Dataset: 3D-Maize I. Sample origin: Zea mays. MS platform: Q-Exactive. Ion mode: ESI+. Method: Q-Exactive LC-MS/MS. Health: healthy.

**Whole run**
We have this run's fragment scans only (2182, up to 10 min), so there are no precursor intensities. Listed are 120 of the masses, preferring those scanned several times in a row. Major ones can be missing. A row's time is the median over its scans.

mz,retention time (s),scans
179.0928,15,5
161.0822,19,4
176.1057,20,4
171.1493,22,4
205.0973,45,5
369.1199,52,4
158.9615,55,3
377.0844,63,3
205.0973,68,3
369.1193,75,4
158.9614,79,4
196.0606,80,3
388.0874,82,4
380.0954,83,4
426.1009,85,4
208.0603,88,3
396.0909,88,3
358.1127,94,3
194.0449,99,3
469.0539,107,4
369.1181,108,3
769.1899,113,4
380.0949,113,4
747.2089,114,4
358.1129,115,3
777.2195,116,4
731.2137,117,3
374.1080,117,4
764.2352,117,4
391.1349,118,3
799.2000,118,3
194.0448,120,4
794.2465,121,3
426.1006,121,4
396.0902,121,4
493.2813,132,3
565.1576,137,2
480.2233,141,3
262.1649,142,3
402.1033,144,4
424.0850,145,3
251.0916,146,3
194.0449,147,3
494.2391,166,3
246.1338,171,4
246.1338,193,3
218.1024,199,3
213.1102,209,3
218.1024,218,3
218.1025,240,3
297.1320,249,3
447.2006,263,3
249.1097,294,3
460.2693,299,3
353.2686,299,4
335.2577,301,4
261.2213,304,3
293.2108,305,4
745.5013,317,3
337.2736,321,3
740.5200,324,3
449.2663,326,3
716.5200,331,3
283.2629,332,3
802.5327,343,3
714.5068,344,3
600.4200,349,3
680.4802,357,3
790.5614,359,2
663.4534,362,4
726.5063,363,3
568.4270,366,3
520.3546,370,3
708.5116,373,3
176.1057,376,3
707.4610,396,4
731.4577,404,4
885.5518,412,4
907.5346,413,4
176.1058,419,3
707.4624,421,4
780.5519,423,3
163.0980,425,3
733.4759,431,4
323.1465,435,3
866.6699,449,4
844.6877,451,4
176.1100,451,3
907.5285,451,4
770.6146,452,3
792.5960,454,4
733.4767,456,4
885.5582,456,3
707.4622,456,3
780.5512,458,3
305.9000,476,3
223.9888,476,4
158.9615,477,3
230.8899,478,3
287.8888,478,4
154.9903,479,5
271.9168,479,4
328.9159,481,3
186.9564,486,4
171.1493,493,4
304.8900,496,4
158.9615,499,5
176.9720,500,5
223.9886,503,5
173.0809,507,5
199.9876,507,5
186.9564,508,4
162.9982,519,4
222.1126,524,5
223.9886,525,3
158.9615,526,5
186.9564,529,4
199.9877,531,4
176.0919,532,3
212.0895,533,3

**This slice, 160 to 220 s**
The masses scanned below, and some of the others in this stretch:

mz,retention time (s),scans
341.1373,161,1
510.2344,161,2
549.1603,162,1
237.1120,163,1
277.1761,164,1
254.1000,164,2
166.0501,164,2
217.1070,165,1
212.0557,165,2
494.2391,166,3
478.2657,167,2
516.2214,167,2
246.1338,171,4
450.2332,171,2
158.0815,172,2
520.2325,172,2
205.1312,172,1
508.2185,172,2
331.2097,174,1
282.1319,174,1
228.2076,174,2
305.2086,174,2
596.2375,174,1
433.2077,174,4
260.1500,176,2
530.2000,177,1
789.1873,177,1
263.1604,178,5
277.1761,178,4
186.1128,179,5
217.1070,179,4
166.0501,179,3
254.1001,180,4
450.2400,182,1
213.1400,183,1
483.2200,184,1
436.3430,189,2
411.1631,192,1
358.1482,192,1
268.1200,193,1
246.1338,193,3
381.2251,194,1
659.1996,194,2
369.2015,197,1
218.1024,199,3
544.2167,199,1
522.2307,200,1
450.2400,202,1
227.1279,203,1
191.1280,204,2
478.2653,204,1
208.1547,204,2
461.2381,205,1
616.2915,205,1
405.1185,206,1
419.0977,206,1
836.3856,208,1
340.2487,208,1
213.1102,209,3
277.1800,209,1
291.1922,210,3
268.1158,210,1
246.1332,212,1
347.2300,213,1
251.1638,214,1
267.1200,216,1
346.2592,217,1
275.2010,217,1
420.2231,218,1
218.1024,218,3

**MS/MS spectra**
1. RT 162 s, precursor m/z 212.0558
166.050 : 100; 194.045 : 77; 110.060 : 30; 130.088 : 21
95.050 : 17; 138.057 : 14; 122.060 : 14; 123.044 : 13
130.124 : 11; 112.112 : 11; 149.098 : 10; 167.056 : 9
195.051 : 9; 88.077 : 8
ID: Ion C9H10NO5+, likely [M+H]+ of C9H9NO5; structure open. A better scan would help confirm this. Estimated probability 0.89.
Chance of each structure for C9H9NO5 [M+H]+: DIMBOA, COc1ccc2c(c1)OC(O)C(=O)N2O (0.26); not listed (0.74)
Assigned peaks: 194.045 = C9H8NO4+; 166.050 = C8H8NO3+; 123.044 = C7H7O2+; 122.060 = C7H8NO+; 110.060 = C6H8NO+; 95.050 = C6H7O+

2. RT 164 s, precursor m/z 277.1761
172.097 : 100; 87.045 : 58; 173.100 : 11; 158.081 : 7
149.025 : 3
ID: Best ion formula, uncertain: C12H25N2O5+. Estimated probability 0.90.
Assigned peaks: 172.097 = C8H14NO3+; 158.081 = C7H12NO3+; 87.045 = C4H7O2+

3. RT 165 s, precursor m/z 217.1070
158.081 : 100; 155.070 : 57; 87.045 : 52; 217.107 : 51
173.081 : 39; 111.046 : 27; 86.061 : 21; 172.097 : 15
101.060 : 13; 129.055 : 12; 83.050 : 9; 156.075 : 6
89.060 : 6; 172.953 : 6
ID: Ion formula C10H17O5+; adduct and structure open. A better scan would help confirm this. Estimated probability 0.97.
Assigned peaks: 217.107 = precursor; 173.081 = C8H13O4+; 155.070 = C8H11O3+; 129.055 = C6H9O3+; 101.060 = C5H9O2+; 89.060 = C4H9O2+; 87.045 = C4H7O2+; 83.050 = C5H7O+

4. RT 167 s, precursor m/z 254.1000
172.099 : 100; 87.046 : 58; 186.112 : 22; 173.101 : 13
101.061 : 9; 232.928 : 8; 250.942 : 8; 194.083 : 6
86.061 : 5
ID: Ion formula C10H17NNaO5+; adduct and structure open. This ion alone may not settle the call.

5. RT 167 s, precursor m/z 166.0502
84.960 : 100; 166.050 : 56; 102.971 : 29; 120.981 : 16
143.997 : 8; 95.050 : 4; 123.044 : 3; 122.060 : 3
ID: Reads as calcium adduct ion (CaC2H12N3O3+). Estimated probability 0.59.

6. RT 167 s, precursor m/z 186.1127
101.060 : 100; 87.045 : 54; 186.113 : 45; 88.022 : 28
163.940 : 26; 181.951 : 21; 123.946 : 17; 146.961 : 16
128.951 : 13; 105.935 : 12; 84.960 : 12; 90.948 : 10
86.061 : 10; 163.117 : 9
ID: Best ion formula, uncertain: C9H16NO3+. Estimated probability 0.78.
Assigned peaks: 186.113 = precursor; 101.060 = C5H9O2+; 87.045 = C4H7O2+; 86.061 = C4H8NO+

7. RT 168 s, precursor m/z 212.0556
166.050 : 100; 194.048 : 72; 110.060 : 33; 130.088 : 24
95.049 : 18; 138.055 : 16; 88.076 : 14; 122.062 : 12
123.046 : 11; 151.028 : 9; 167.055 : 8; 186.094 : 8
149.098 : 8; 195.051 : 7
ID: Tentatively DIMBOA, COc1ccc2c(c1)OC(O)C(=O)N2O (C9H9NO5, [M+H]+). Estimated probability 0.63. Class: Benzoxazines. A better scan would help confirm this.
Chance of each structure for C9H9NO5 [M+H]+: DIMBOA, COc1ccc2c(c1)OC(O)C(=O)N2O (0.63); N-hydroxy-N-(2-hydroxy-4-methoxyphenyl)-2-oxoacetamide, COc1ccc(N(O)C(=O)C=O)c(O)c1 (0.05); 4-hydroxy-7-methoxy-4-oxido-1,4-benzoxazin-4-ium-2-ol, COc1ccc2c(c1)OC(O)=C[N+]2([O-])O (0.04); not listed (0.28)
Assigned peaks: 166.050 = C8H8NO3+; 138.055 = C7H8NO2+; 110.060 = C6H8NO+; 95.049 = C6H7O+

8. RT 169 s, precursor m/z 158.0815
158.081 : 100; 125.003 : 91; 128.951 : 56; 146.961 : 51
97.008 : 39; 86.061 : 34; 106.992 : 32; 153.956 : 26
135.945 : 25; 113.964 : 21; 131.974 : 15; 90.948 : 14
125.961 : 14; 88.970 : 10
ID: Ion formula C7H12NO3+; adduct and structure open. This ion alone may not settle the call. Much of the strong signal is not assigned to this ion.

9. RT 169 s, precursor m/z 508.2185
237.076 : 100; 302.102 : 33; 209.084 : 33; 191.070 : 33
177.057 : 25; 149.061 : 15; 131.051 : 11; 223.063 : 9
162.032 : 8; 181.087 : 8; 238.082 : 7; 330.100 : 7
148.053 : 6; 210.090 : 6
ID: Best ion formula, uncertain: C25H34NO10+. Estimated probability 0.81.
Assigned peaks: 237.076 = C12H13O5+; 209.084 = C14H11NO+•; 191.070 = C11H11O3+; 181.087 = C10H13O3+; 177.057 = C13H7N+•; 149.061 = C9H9O2+

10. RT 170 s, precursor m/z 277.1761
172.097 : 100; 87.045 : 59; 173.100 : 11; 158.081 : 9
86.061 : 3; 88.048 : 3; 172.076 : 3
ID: Best ion formula, uncertain: C12H25N2O5+. Estimated probability 0.90.
Assigned peaks: 172.097 = C8H14NO3+; 158.081 = C7H12NO3+; 87.045 = C4H7O2+

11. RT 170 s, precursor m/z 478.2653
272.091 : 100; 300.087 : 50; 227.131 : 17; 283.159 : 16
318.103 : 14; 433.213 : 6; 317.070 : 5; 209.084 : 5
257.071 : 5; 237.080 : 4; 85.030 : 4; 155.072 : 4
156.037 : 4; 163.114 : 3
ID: Best ion formula, uncertain: C22H40NO10+. This ion alone may not settle the call.

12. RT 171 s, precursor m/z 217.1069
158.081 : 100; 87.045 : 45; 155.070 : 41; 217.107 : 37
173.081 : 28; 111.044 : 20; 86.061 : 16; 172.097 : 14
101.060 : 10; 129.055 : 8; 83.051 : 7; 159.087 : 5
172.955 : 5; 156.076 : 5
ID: Ion formula C10H17O5+; adduct and structure open. A better scan would help confirm this. Estimated probability 0.97.
Assigned peaks: 217.107 = precursor; 173.081 = C8H13O4+; 155.070 = C8H11O3+; 129.055 = C6H9O3+; 111.044 = C6H7O2+; 101.060 = C5H9O2+; 87.045 = C4H7O2+

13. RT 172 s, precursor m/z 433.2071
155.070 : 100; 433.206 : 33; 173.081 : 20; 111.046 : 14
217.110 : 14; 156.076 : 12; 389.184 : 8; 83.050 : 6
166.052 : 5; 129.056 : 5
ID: Tentatively Lactone G (AA-DEG), O=C1CCCCC(=O)OCCOCCO1 (C10H16O5, [2M+H]+). This ion alone may not settle the call. Estimated probability 0.58.
Assigned peaks: 433.206 = precursor; 173.081 = C8H13O4+; 155.070 = C8H11O3+

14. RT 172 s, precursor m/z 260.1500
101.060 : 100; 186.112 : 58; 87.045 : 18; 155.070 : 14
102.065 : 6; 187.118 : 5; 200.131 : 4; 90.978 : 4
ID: Fragments with one fitting formula: 155.070 C8H11O3+, 101.060 C5H9O2+, 87.045 C4H7O2+. Tentative formulas, best first: C12H22NO5+ 0.39. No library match.

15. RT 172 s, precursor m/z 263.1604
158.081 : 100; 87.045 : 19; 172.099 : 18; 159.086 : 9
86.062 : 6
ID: Best ion formula, uncertain: C11H23N2O5+. Estimated probability 0.80.
Chance of each structure: NCCOCCOCCNC(=O)CCCC(=O)O as [M+H]+ (0.06); 2-(butanoylamino)-5-ethoxy-5-oxopentanoic acid, CCCC(=O)NC(CCC(=O)OCC)C(=O)O as [M+NH4]+ (0.06); not listed (0.88)
Assigned peaks: 172.099 = C11H12N2+•; 158.081 = C7H12NO3+; 87.045 = C4H7O2+

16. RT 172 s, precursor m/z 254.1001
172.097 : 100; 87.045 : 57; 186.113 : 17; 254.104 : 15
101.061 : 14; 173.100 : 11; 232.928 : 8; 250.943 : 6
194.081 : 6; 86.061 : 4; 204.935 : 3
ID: Ion C10H17NNaO5+, likely [M+Na]+ of C10H17NO5; structure open. Estimated probability 0.85. Class: Carboxylic acids and derivatives. This ion alone may not settle the call.
Assigned peaks: 194.081 = C10H12NO3+; 186.113 = C9H16NO3+; 172.097 = C8H14NO3+; 87.045 = C4H7O2+

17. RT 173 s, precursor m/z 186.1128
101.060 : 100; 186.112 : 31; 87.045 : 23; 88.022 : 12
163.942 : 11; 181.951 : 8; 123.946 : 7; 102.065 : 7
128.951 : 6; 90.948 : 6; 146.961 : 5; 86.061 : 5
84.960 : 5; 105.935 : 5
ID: Best ion formula, uncertain: C9H16NO3+. Estimated probability 0.78.
Assigned peaks: 186.112 = precursor; 101.060 = C5H9O2+; 87.045 = C4H7O2+; 86.061 = C4H8NO+

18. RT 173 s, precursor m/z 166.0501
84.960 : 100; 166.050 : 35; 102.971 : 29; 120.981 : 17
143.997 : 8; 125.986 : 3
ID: Reads as calcium adduct ion (CaC2H12N3O3+). Estimated probability 0.59.

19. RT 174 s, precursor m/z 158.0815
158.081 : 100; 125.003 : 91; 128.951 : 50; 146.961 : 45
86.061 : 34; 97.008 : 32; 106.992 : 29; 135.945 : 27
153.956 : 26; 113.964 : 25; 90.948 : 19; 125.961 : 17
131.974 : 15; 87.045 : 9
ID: Ion formula C7H12NO3+; adduct and structure open. This ion alone may not settle the call. Much of the strong signal is not assigned to this ion.

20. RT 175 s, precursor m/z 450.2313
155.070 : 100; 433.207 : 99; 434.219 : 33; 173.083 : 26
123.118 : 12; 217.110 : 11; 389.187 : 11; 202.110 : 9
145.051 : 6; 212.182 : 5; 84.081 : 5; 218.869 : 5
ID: Best ion formula, uncertain: C20H36NO10+. Estimated probability 0.88. Class: Carboxylic acids and derivatives.
Assigned peaks: 433.207 = C20H33O10+; 217.110 = C13H15NO2+•; 173.083 = C11H11NO+•; 155.070 = C8H11O3+; 145.051 = C6H9O4+; 123.118 = C9H15+

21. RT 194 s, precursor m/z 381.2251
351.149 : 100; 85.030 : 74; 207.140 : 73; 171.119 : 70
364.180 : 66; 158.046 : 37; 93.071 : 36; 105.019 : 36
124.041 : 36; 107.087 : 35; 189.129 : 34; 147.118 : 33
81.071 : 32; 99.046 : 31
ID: Fragments with one fitting formula: 158.046 C7H4N5+. Formula: undetermined. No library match.

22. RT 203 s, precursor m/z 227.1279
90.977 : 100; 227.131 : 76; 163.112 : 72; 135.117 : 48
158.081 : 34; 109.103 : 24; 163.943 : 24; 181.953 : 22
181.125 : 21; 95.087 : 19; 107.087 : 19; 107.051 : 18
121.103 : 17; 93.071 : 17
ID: Neutral losses: CH2O2 + H2O to 163.112, C5H8O4 to 95.087. Fragments with one fitting formula: 163.112 C11H15O+, 135.117 C10H15+. Formula: undetermined. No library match.

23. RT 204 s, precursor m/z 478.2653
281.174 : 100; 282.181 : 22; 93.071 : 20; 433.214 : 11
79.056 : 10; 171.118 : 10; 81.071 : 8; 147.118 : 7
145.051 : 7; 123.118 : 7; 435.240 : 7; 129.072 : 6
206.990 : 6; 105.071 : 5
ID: Ion formula C22H40NO10+; adduct and structure open. A better scan would help confirm this.

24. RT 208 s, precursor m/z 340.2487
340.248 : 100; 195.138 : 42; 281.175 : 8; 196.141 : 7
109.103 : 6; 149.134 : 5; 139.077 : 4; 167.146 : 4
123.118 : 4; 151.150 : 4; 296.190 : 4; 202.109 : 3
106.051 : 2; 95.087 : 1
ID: Neutral losses: C3H9N to 281.175. Tentative formulas, best first: C19H34NO4+ 0.15. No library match.

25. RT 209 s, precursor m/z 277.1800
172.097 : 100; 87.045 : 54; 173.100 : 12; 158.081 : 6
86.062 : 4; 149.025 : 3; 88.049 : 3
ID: Best ion formula, uncertain: C17H25O3+. A better scan would help confirm this. Much of the strong signal is not assigned to this ion.

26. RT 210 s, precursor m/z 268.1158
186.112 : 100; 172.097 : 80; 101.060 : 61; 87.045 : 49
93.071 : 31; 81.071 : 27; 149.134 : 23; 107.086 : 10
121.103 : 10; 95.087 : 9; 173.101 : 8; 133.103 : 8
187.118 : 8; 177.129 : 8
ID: Best ion formula, uncertain: C11H19NNaO5+. This ion alone may not settle the call. Estimated probability 0.78.
Assigned peaks: 186.112 = C9H16NO3+; 172.097 = C8H14NO3+; 107.086 = C8H11+; 101.060 = C5H9O2+; 95.087 = C7H11+; 93.071 = C7H9+; 87.045 = C4H7O2+

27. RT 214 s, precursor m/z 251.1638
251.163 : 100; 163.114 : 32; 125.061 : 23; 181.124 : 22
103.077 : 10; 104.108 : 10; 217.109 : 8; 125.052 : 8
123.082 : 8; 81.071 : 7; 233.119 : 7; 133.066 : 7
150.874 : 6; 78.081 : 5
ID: Ion formula C15H23O3+; adduct and structure open. A better scan would help confirm this.

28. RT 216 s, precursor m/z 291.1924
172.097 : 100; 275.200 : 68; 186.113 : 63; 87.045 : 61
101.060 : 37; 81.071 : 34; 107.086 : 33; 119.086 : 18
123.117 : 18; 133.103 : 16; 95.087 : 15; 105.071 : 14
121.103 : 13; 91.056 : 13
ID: Fragments with one fitting formula: 172.097 C8H14NO3+, 123.117 C9H15+, 107.086 C8H11+, 101.060 C5H9O2+, 87.045 C4H7O2+, 81.071 C6H9+. Formula: undetermined. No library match.

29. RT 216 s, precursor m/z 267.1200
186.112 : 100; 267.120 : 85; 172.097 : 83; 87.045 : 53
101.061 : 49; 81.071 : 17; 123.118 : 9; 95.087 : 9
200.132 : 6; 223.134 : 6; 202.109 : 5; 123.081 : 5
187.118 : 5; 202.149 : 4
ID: Best ion formula, uncertain: C12H20NaO5+. The call may need more than this one scan. Much of the strong signal is not assigned to this ion.

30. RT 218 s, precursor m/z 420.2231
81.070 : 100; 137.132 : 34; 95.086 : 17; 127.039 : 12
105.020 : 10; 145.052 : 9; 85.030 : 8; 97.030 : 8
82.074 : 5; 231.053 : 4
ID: Ion C19H34NO9+, likely [M+NH4]+ of C19H30O9; structure open. This ion alone may not settle the call. Estimated probability 0.84.
Assigned peaks: 137.132 = C10H17+; 127.039 = C6H7O3+; 95.086 = C7H11+; 81.070 = C6H9+

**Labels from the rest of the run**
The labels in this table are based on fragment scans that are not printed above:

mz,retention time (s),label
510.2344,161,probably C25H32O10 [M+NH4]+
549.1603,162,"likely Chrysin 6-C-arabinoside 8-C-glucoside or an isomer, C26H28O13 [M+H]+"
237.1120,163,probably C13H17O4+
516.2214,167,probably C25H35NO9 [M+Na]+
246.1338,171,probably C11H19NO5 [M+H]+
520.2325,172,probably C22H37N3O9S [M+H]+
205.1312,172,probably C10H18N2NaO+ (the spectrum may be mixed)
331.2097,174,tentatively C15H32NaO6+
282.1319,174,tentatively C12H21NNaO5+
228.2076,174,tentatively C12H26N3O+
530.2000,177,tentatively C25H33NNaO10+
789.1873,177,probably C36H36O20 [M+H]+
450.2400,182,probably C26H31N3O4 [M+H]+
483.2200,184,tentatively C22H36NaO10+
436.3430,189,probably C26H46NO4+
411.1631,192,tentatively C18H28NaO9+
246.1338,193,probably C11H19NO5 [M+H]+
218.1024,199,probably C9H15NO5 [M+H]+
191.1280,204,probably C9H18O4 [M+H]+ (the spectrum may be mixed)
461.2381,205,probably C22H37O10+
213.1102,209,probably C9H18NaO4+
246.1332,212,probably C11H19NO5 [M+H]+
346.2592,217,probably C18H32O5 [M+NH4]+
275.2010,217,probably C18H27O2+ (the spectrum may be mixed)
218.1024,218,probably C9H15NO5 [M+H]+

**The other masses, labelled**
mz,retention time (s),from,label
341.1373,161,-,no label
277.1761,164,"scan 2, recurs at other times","tentatively C12H25N2O5+ (perhaps background, or a peak's tail)"
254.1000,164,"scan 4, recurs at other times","probably C10H17NNaO5+ (perhaps background, or a peak's tail)"
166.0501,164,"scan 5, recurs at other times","probably a calcium adduct ion (perhaps background, or a peak's tail)"
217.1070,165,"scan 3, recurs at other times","probably C10H17O5+ (perhaps background, or a peak's tail)"
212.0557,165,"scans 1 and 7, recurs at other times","tentatively DIMBOA, C9H9NO5 [M+H]+ (perhaps background, or a peak's tail)"
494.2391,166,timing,probably [M+H]+ of the molecule that gives 516.2214 (C25H35NO9)
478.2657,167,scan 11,tentatively C22H40NO10+
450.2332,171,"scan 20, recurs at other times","tentatively C20H36NO10+ (perhaps background, or a peak's tail)"
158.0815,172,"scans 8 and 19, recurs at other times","probably C7H12NO3+ (the spectrum may be mixed) (perhaps background, or a peak's tail)"
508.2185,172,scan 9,tentatively C25H34NO10+
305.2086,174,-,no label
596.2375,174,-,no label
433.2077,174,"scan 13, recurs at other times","tentatively Lactone G (AA-DEG), C10H16O5 [2M+H]+, usually a lab contaminant (perhaps background, or a peak's tail)"
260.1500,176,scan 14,no label
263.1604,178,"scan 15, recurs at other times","tentatively C11H23N2O5+ (perhaps background, or a peak's tail)"
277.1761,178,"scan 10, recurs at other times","tentatively C12H25N2O5+ (perhaps background, or a peak's tail)"
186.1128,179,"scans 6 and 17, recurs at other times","tentatively C9H16NO3+ (perhaps background, or a peak's tail)"
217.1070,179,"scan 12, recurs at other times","probably C10H17O5+ (perhaps background, or a peak's tail)"
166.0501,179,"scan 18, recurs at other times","probably a calcium adduct ion (perhaps background, or a peak's tail)"
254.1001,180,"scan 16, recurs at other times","probably C10H17NO5 [M+Na]+ (perhaps background, or a peak's tail)"
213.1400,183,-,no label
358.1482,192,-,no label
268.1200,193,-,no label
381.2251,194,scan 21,no label
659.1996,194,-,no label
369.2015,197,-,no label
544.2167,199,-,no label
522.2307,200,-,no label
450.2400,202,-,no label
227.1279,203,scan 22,no label
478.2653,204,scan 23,probably C22H40NO10+
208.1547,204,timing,probably [M+NH4]+ of the molecule that gives 191.1280 (C9H18O4)
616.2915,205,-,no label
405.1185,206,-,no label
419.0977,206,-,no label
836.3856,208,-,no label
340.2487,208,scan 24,no label
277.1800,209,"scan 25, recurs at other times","tentatively C17H25O3+ (the spectrum may be mixed) (perhaps background, or a peak's tail)"
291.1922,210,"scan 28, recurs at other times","no label (perhaps background, or a peak's tail)"
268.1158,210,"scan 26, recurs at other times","tentatively C11H19NNaO5+ (perhaps background, or a peak's tail)"
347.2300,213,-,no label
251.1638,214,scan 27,probably C15H23O3+
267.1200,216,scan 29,tentatively C12H20NaO5+ (the spectrum may be mixed)
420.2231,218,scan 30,probably C19H30O9 [M+NH4]+

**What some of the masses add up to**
- At 167 s, 2 masses probably come from one molecule, C25H35NO9: 516.2214 [M+Na]+ and 494.2391 [M+H]+.
- At 204 s, 2 masses probably come from one molecule, C9H18O4: 191.1280 [M+H]+ and 208.1547 [M+NH4]+.